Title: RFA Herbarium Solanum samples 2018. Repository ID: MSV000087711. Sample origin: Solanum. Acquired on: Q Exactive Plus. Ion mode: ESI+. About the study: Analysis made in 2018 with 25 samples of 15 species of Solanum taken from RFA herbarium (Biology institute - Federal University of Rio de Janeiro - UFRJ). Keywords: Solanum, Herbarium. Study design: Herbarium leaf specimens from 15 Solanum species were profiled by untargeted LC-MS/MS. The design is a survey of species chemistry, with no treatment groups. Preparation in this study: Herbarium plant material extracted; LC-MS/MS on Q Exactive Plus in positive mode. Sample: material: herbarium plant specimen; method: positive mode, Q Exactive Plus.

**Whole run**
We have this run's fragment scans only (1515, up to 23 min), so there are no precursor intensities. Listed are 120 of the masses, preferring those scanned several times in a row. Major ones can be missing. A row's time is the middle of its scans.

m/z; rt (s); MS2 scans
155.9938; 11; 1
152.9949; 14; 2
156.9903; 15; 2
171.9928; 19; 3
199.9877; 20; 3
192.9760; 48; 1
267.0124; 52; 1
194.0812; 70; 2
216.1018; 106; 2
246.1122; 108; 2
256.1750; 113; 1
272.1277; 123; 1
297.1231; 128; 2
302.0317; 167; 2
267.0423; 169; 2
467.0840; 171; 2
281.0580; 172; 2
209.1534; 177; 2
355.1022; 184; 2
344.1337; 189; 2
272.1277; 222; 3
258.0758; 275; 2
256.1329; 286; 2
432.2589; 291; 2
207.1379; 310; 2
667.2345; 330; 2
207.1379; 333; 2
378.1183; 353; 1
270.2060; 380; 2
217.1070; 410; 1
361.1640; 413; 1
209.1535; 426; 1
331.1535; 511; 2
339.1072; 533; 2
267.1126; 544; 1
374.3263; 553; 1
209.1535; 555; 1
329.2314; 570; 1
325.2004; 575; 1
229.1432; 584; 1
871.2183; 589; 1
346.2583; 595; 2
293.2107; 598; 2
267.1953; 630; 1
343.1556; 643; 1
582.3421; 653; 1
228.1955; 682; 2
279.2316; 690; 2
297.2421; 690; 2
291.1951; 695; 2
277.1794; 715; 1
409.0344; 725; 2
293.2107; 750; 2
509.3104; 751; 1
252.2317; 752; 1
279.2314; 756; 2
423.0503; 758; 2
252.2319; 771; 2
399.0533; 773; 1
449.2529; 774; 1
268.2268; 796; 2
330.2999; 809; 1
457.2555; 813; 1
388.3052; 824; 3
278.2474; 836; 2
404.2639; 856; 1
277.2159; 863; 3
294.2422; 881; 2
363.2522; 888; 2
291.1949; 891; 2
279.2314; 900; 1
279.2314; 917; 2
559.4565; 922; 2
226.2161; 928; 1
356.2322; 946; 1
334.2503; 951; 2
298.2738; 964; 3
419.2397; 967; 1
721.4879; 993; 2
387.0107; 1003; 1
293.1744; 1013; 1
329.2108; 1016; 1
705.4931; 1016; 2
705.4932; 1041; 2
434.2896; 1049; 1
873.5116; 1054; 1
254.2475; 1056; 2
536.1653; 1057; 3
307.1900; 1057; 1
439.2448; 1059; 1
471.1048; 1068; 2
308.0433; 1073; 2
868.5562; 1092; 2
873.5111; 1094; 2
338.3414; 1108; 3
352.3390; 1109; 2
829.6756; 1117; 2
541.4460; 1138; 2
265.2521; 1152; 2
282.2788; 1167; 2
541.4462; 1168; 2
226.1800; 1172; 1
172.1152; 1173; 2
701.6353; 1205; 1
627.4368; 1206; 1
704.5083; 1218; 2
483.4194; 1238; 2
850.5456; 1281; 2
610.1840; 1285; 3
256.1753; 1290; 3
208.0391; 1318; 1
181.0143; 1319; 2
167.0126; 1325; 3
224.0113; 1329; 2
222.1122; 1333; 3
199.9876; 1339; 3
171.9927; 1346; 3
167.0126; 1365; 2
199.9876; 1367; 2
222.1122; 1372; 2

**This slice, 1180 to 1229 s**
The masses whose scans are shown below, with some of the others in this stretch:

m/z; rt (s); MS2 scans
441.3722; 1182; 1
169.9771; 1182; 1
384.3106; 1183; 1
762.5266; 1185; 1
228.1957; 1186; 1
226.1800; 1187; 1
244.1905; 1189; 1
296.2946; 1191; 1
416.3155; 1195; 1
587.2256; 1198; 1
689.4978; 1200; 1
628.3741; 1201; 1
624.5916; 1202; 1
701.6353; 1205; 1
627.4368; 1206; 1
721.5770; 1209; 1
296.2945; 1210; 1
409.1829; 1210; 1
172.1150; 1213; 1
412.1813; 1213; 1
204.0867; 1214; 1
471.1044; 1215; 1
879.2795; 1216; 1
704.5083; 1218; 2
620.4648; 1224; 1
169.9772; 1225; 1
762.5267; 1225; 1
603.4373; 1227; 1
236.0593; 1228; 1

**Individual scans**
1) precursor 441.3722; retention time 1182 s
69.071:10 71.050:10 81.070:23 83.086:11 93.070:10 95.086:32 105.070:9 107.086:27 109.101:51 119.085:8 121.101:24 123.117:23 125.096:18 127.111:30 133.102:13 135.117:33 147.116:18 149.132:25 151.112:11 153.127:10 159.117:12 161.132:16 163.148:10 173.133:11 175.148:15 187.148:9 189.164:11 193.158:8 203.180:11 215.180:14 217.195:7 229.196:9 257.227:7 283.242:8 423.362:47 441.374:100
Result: The ion is C30H49O2+. Class: Prenol lipids.
Peaks:
441.374 C30H49O2+ precursor
423.362 C30H47O+ (loss of H2O)
283.242 C21H31+ (loss of C9H18O2)
257.227 C19H29+ (loss of C11H20O2)
229.196 C17H25+
217.195 C16H25+
215.180 C16H23+
203.180 C15H23+
193.158 C13H21O+
189.164 C14H21+
187.148 C14H19+
175.148 C13H19+
173.133 C13H17+
163.148 C12H19+
161.132 C12H17+
159.117 C12H15+
153.127 C10H17O+
151.112 C10H15O+
149.132 C11H17+
147.116 C11H15+
135.117 C10H15+
133.102 C10H13+
127.111 C8H15O+
125.096 C8H13O+
123.117 C9H15+
121.101 C9H13+
119.085 C9H11+
109.101 C8H13+
107.086 C8H11+
105.070 C8H9+
95.086 C7H11+
93.070 C7H9+
83.086 C6H11+
81.070 C6H9+
71.050 C4H7O+
69.071 C5H9+

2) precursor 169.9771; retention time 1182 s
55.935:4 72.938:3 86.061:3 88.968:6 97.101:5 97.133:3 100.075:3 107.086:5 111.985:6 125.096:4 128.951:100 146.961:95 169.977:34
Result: Likely inorganic or metal-containing ion.

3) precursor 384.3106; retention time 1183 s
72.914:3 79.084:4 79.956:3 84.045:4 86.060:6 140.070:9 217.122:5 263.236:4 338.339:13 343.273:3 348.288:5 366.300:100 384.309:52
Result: Best ion formula, uncertain: C22H42NO4+.
Peaks:
384.309 C22H42NO4+ precursor
366.300 C22H40NO3+ (loss of H2O)
263.236 C18H31O+ (loss of C4H11NO3)
140.070 C7H10NO2+
86.060 C4H8NO+

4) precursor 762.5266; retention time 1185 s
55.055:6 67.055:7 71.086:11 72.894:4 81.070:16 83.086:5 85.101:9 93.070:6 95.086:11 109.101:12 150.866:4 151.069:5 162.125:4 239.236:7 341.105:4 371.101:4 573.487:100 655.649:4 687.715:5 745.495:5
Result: Lipid: PG 34:3 (C40H73O10P, [M+NH4]+).
Peaks:
573.487 C37H65O4+
239.236 C16H31O+
109.101 C8H13+
95.086 C7H11+
93.070 C7H9+
85.101 C6H13+
83.086 C6H11+
81.070 C6H9+
71.086 C5H11+
67.055 C5H7+
55.055 C4H7+

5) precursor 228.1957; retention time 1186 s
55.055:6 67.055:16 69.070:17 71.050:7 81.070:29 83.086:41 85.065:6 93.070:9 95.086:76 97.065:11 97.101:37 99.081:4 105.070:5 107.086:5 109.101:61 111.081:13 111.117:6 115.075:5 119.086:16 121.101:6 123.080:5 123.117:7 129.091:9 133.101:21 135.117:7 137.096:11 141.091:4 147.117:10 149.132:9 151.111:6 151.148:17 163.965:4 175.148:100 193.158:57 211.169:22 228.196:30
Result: The ion is C13H26NO2+. Class: Fatty Acyls.
Peaks:
228.196 C13H26NO2+ precursor
211.169 C13H23O2+ (loss of NH3)
193.158 C13H21O+ (loss of H2O + NH3)
175.148 C13H19+ (loss of 2 H2O + NH3)
151.148 C11H19+ (loss of C2H7NO2)
151.111 C10H15O+
149.132 C11H17+
147.117 C11H15+
141.091 C8H13O2+ (loss of C5H13N)
135.117 C10H15+
133.101 C10H13+
129.091 C7H13O2+ (loss of C6H13N)
123.117 C9H15+ (loss of C4H11NO2)
123.080 C8H11O+
121.101 C9H13+
119.086 C9H11+
115.075 C6H11O2+ (loss of C7H15N)
111.117 C8H15+ (loss of C5H11NO2)
111.081 C7H11O+ (loss of C6H15NO)
109.101 C8H13+ (loss of C5H13NO2)
107.086 C8H11+
105.070 C8H9+
99.081 C6H11O+ (loss of C7H15NO)
97.101 C7H13+ (loss of C6H13NO2)
97.065 C6H9O+ (loss of C7H17NO)
95.086 C7H11+ (loss of C6H15NO2)
93.070 C7H9+
85.065 C5H9O+ (loss of C8H17NO)
83.086 C6H11+ (loss of C7H15NO2)
81.070 C6H9+ (loss of C7H17NO2)
71.050 C4H7O+ (loss of C9H19NO)
69.070 C5H9+ (loss of C8H17NO2)
67.055 C5H7+ (loss of C8H19NO2)
55.055 C4H7+ (loss of C9H19NO2)

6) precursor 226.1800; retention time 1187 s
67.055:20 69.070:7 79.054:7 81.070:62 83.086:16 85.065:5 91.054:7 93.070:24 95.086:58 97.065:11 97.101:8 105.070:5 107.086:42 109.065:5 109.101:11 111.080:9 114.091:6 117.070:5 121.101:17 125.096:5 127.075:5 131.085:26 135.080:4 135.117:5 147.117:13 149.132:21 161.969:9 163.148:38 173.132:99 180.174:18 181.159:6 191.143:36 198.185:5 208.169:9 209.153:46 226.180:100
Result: The ion is C13H24NO2+.
Peaks:
226.180 C13H24NO2+ precursor
209.153 C13H21O2+ (loss of NH3)
208.169 C13H22NO+ (loss of H2O)
198.185 C12H24NO+ (loss of CO)
191.143 C13H19O+ (loss of H2O + NH3)
181.159 C12H21O+ (loss of CH3NO)
180.174 C12H22N+ (loss of CH2O2)
173.132 C13H17+ (loss of 2 H2O + NH3)
163.148 C12H19+ (loss of CH5NO2)
149.132 C11H17+ (loss of C2H7NO2)
147.117 C11H15+
135.117 C10H15+ (loss of C3H9NO2)
131.085 C10H11+
127.075 C7H11O2+ (loss of C6H13N)
125.096 C8H13O+ (loss of C5H11NO)
121.101 C9H13+ (loss of C4H11NO2)
117.070 C9H9+
114.091 C6H12NO+ (loss of C7H12O)
111.080 C7H11O+ (loss of C6H13NO)
109.101 C8H13+ (loss of C5H11NO2)
109.065 C7H9O+ (loss of C6H15NO)
107.086 C8H11+ (loss of C5H13NO2)
105.070 C8H9+
97.101 C7H13+ (loss of C6H11NO2)
97.065 C6H9O+ (loss of C7H15NO)
95.086 C7H11+ (loss of C6H13NO2)
93.070 C7H9+ (loss of C6H15NO2)
91.054 C7H7+
85.065 C5H9O+ (loss of C8H15NO)
83.086 C6H11+ (loss of C7H13NO2)
81.070 C6H9+ (loss of C7H15NO2)
79.054 C6H7+ (loss of C7H17NO2)
69.070 C5H9+ (loss of C8H15NO2)
67.055 C5H7+ (loss of C8H17NO2)

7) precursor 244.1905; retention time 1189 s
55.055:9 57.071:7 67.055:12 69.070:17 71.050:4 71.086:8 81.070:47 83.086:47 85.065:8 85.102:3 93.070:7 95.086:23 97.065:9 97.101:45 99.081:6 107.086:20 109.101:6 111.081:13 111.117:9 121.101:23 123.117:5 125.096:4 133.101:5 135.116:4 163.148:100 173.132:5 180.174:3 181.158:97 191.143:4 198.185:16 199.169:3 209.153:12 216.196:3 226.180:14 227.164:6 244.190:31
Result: Level 3: related to the [M+H]+ ion of Brassylic acid, O=C(O)CCCCCCCCCCCC(=O)O, with +HN -O (-0.9840 Da). 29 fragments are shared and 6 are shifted. Likely C13H25NO3, observed as [M+H]+. Most simply O replaced by NH (such as acid to amide), position undetermined. The scaffold is a hypothesis.
Peaks:
244.190 C13H26NO3+ precursor
227.164 C13H23O3+ (loss of NH3)
226.180 C13H24NO2+ (loss of H2O)
209.153 C13H21O2+ (loss of H2O + NH3)
199.169 C12H23O2+ (loss of CH3NO)
198.185 C12H24NO+ (loss of CH2O2)
191.143 C13H19O+ (loss of 2 H2O + NH3)
181.158 C12H21O+ (loss of CH5NO2)
180.174 C12H22N+ (loss of CH2O2 + H2O)
173.132 C13H17+
163.148 C12H19+
135.116 C10H15+
125.096 C8H13O+ (loss of C5H13NO2)
123.117 C9H15+ (loss of C4H11NO3)
121.101 C9H13+
111.081 C7H11O+ (loss of C6H15NO2)
109.101 C8H13+ (loss of C5H13NO3)
107.086 C8H11+
97.101 C7H13+ (loss of C6H13NO3)
97.065 C6H9O+ (loss of C7H17NO2)
95.086 C7H11+ (loss of C6H15NO3)
93.070 C7H9+
85.102 C6H13+ (loss of C7H13NO3)
85.065 C5H9O+ (loss of C8H17NO2)
83.086 C6H11+ (loss of C7H15NO3)
81.070 C6H9+ (loss of C7H17NO3)
71.086 C5H11+ (loss of C8H15NO3)
71.050 C4H7O+ (loss of C9H19NO2)
69.070 C5H9+ (loss of C8H17NO3)
67.055 C5H7+ (loss of C8H19NO3)
57.071 C4H9+ (loss of C9H17NO3)
55.055 C4H7+ (loss of C9H19NO3)

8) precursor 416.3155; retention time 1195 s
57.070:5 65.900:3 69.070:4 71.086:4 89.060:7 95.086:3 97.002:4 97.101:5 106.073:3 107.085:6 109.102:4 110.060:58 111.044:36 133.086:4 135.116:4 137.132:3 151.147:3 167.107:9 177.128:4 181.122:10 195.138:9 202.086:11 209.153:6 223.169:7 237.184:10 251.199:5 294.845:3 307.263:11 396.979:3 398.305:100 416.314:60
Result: The ion is C26H42NO3+.
Peaks:
416.314 C26H42NO3+ precursor
398.305 C26H40NO2+ (loss of H2O)
307.263 C20H35O2+ (loss of C6H7NO)
237.184 C15H25O2+ (loss of C11H17NO)
223.169 C14H23O2+ (loss of C12H19NO)
209.153 C13H21O2+
202.086 C12H12NO2+
195.138 C12H19O2+
181.122 C11H17O2+
177.128 C12H17O+
167.107 C10H15O2+
111.044 C6H7O2+
110.060 C6H8NO+
109.102 C8H13+
107.085 C8H11+
97.101 C7H13+
71.086 C5H11+
57.070 C4H9+

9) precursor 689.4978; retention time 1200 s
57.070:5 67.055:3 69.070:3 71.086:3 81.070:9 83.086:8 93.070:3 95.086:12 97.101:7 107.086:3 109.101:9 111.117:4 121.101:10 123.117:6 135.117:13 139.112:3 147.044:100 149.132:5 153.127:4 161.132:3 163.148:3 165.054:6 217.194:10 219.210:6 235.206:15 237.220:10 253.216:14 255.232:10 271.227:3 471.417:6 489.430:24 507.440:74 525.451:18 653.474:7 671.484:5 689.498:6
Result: Likely formula C41H68O8 ([M+H]+, ion C41H69O8+).
Peaks:
689.498 C41H69O8+ precursor
525.451 C32H61O5+ (loss of C9H8O3)
507.440 C32H59O4+ (loss of C9H10O4)
489.430 C32H57O3+
255.232 C16H31O2+
253.216 C16H29O2+
237.220 C16H29O+
235.206 C16H27O+
219.210 C16H27+
217.194 C16H25+
165.054 C9H9O3+
149.132 C11H17+
147.044 C9H7O2+
135.117 C10H15+
123.117 C9H15+
121.101 C9H13+
109.101 C8H13+
97.101 C7H13+
95.086 C7H11+
83.086 C6H11+
81.070 C6H9+
57.070 C4H9+

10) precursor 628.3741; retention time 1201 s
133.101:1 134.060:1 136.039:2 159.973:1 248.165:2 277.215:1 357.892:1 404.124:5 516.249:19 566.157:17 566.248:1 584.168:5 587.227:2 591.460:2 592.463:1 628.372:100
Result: Bemotrizinol, CCCCC(CC)COc1ccc(-c2nc(-c3ccc(OC)cc3)nc(-c3ccc(OCC(CC)CCCC)cc3O)n2)c(O)c1 or a close isomer (C38H49N3O5, [M+H]+).
Candidates for C38H49N3O5 [M+H]+, with the chance of each:
Bemotrizinol, CCCCC(CC)COc1ccc(-c2nc(-c3ccc(OC)cc3)nc(-c3ccc(OCC(CC)CCCC)cc3O)n2)c(O)c1 (0.33)
CCCCCC(CC)Oc1ccc(-c2nc(-c3ccc(OC)cc3)nc(-c3ccc(OCC(CC)CCCC)cc3O)n2)c(O)c1 (0.15)
CCC(CC)CC(C)Oc1ccc(-c2nc(-c3ccc(OC)cc3)nc(-c3ccc(OC(C)CC(CC)CC)cc3O)n2)c(O)c1 (0.06)
CCCCC(CC)COc1cc(O)cc(-c2nc(-c3ccc(OC)cc3)nc(-c3ccc(OCC(CC)CCCC)cc3O)n2)c1 (0.05)
not listed (0.41)
Peaks:
628.372 C38H50N3O5+ precursor
516.249 C30H34N3O5+ (loss of C8H16)
404.124 C22H18N3O5+
248.165 C15H22NO2+
136.039 C7H6NO2+
134.060 C8H8NO+

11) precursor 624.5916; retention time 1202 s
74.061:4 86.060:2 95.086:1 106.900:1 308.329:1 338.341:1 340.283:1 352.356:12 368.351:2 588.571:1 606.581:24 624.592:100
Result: A weak lead: Cer 39:1;O3, C39H77NO4, [M+H]+.
Peaks:
624.592 C39H78NO4+ precursor
606.581 C39H76NO3+ (loss of H2O)
352.356 C23H46NO+
86.060 C4H8NO+
74.061 C3H8NO+

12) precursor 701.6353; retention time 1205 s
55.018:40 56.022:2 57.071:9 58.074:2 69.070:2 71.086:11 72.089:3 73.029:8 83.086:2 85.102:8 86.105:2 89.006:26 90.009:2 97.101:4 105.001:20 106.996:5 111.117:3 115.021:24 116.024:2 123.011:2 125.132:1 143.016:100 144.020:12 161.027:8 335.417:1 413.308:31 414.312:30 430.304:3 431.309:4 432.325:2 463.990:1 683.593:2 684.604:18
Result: Low-mass fragments fit 85.102 C6H13+, 73.029 C3H5O2+.

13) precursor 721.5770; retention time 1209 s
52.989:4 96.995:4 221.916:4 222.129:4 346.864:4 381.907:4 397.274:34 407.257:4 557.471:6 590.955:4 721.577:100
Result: Best ion formula, uncertain: C42H82NaO5S+. This ion alone may not settle the call.
Peaks:
721.577 C42H82NaO5S+ precursor
557.471 C35H66NaOS+ (loss of C7H16O4)
397.274 C21H42NaO3S+
96.995 CH5O3S+

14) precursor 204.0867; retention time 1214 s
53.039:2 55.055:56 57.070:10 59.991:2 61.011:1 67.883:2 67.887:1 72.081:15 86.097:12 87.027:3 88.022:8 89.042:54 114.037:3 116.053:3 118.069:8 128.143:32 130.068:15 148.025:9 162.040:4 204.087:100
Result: The ion is C9H18NS2+.
Peaks:
204.087 C9H18NS2+ precursor
162.040 C6H12NS2+ (loss of C3H6)
148.025 C5H10NS2+ (loss of C4H8)
130.068 C6H12NS+ (loss of C3H6S)
128.143 C8H18N+ (loss of CS2)
118.069 C5H12NS+ (loss of C4H6S)
116.053 C5H10NS+ (loss of C4H8S)
114.037 C5H8NS+ (loss of C4H10S)
89.042 C4H9S+ (loss of C5H9NS)
88.022 C3H6NS+ (loss of C6H12S)
87.027 C4H7S+ (loss of C5H11NS)
86.097 C5H12N+ (loss of C4H6S2)
72.081 C4H10N+ (loss of C5H8S2)
57.070 C4H9+ (loss of C5H9NS2)
55.055 C4H7+ (loss of C5H11NS2)

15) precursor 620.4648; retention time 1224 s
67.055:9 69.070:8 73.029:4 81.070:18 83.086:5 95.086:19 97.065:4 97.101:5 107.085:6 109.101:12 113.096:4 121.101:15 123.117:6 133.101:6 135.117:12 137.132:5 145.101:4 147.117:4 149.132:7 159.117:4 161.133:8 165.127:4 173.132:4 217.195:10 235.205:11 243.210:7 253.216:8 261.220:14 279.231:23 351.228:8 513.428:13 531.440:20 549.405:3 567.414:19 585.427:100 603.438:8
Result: Low-mass fragments fit 161.133 C12H17+, 149.132 C11H17+, 135.117 C10H15+, 133.101 C10H13+, 123.117 C9H15+, 121.101 C9H13+, 109.101 C8H13+, 107.085 C8H11+, 97.101 C7H13+, 95.086 C7H11+, 83.086 C6H11+, 81.070 C6H9+, 67.055 C5H7+.

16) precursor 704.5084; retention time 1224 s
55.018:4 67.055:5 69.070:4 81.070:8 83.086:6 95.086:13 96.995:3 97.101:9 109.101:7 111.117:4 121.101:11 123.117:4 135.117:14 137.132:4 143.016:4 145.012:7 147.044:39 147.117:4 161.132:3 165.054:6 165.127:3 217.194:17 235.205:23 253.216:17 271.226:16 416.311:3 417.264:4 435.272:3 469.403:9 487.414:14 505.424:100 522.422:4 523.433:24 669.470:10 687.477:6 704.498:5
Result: Likely formula C41H66O8 ([M+NH4]+, ion C41H70NO8+).
Peaks:
505.424 C32H57O4+ (loss of C9H13NO4)
487.414 C32H55O3+
469.403 C32H53O2+
271.226 C16H31O3+
253.216 C16H29O2+
235.205 C16H27O+
217.194 C16H25+
165.054 C9H9O3+
147.044 C9H7O2+
135.117 C10H15+
123.117 C9H15+
121.101 C9H13+
111.117 C8H15+
109.101 C8H13+
97.101 C7H13+
95.086 C7H11+
83.086 C6H11+
81.070 C6H9+
69.070 C5H9+
67.055 C5H7+
55.018 C3H3O+

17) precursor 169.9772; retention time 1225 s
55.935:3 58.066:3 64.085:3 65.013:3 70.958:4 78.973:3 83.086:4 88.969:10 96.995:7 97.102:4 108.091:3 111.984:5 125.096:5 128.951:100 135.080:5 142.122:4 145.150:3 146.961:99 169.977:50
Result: Likely inorganic or metal-containing ion.

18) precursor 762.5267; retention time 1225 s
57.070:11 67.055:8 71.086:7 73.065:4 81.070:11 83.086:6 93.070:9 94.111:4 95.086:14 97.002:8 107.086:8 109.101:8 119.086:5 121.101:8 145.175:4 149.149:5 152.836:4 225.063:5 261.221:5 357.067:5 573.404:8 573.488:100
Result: PG 34:3, C40H73O10P, [M+NH4]+; phosphatidylglycerol (or its isomer BMP) by its class-specific fragments.
Peaks:
573.488 C37H65O4+
261.221 C18H29O+
121.101 C9H13+
119.086 C9H11+
109.101 C8H13+
107.086 C8H11+
95.086 C7H11+
93.070 C7H9+
83.086 C6H11+
81.070 C6H9+
73.065 C4H9O+
71.086 C5H11+
67.055 C5H7+
57.070 C4H9+

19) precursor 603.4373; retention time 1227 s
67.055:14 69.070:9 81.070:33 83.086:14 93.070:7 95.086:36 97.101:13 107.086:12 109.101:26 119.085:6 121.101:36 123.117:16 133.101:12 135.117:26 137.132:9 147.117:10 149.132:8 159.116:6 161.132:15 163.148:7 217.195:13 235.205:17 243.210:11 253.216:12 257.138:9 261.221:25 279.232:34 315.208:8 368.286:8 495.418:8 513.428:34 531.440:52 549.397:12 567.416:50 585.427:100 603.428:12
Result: Mass differences fit H2O to 585.427, 2 H2O to 567.416. Low-mass fragments fit 163.148 C12H19+, 161.132 C12H17+, 159.116 C12H15+, 149.132 C11H17+, 147.117 C11H15+, 137.132 C10H17+, 135.117 C10H15+, 133.101 C10H13+, 123.117 C9H15+, 121.101 C9H13+, 119.085 C9H11+, 109.101 C8H13+, 107.086 C8H11+, 97.101 C7H13+, 95.086 C7H11+, 93.070 C7H9+, 83.086 C6H11+, 81.070 C6H9+. Ranked ion formulas (unconfirmed): C35H59N2O6+ 0.40; C38H60NaO4+ 0.12.

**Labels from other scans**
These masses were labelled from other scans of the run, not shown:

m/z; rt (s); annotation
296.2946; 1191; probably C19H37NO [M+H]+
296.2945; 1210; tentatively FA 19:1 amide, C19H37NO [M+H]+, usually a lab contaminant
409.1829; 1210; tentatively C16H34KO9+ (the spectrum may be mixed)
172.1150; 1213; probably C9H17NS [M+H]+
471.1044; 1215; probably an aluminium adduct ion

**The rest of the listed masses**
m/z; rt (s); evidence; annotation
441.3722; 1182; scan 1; C30H49O2+
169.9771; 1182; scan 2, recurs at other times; probably an inorganic or metal-containing ion (perhaps background, or a peak's tail)
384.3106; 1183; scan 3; tentatively C22H42NO4+
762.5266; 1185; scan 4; PG 34:3 or its isomer BMP, C40H73O10P [M+NH4]+
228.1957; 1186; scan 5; C13H26NO2+
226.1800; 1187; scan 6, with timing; probably [M+H-H2O]+ of the molecule that gives 244.1905 (C13H25NO3)
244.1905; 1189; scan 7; probably C13H25NO3 [M+H]+
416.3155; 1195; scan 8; C26H42NO3+
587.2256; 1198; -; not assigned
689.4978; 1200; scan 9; probably C41H68O8 [M+H]+
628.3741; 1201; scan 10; Bemotrizinol or an isomer, C38H49N3O5 [M+H]+, usually a lab contaminant
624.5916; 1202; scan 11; tentatively Cer 39:1;O3, C39H77NO4 [M+H]+
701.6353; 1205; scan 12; not assigned
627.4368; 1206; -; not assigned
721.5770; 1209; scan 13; tentatively C42H82NaO5S+
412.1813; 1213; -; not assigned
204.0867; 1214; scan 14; C9H18NS2+
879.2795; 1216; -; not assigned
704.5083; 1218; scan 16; probably C41H66O8 [M+NH4]+
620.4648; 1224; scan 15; not assigned
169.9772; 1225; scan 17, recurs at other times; probably an inorganic or metal-containing ion (perhaps background, or a peak's tail)
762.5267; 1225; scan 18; PG 34:3 or its isomer BMP, C40H73O10P [M+NH4]+
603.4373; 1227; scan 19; not assigned
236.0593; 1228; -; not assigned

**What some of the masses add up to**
- At 1189 s, 2 masses probably come from one molecule, C13H25NO3: 244.1905 [M+H]+ and 226.1800 [M+H-H2O]+.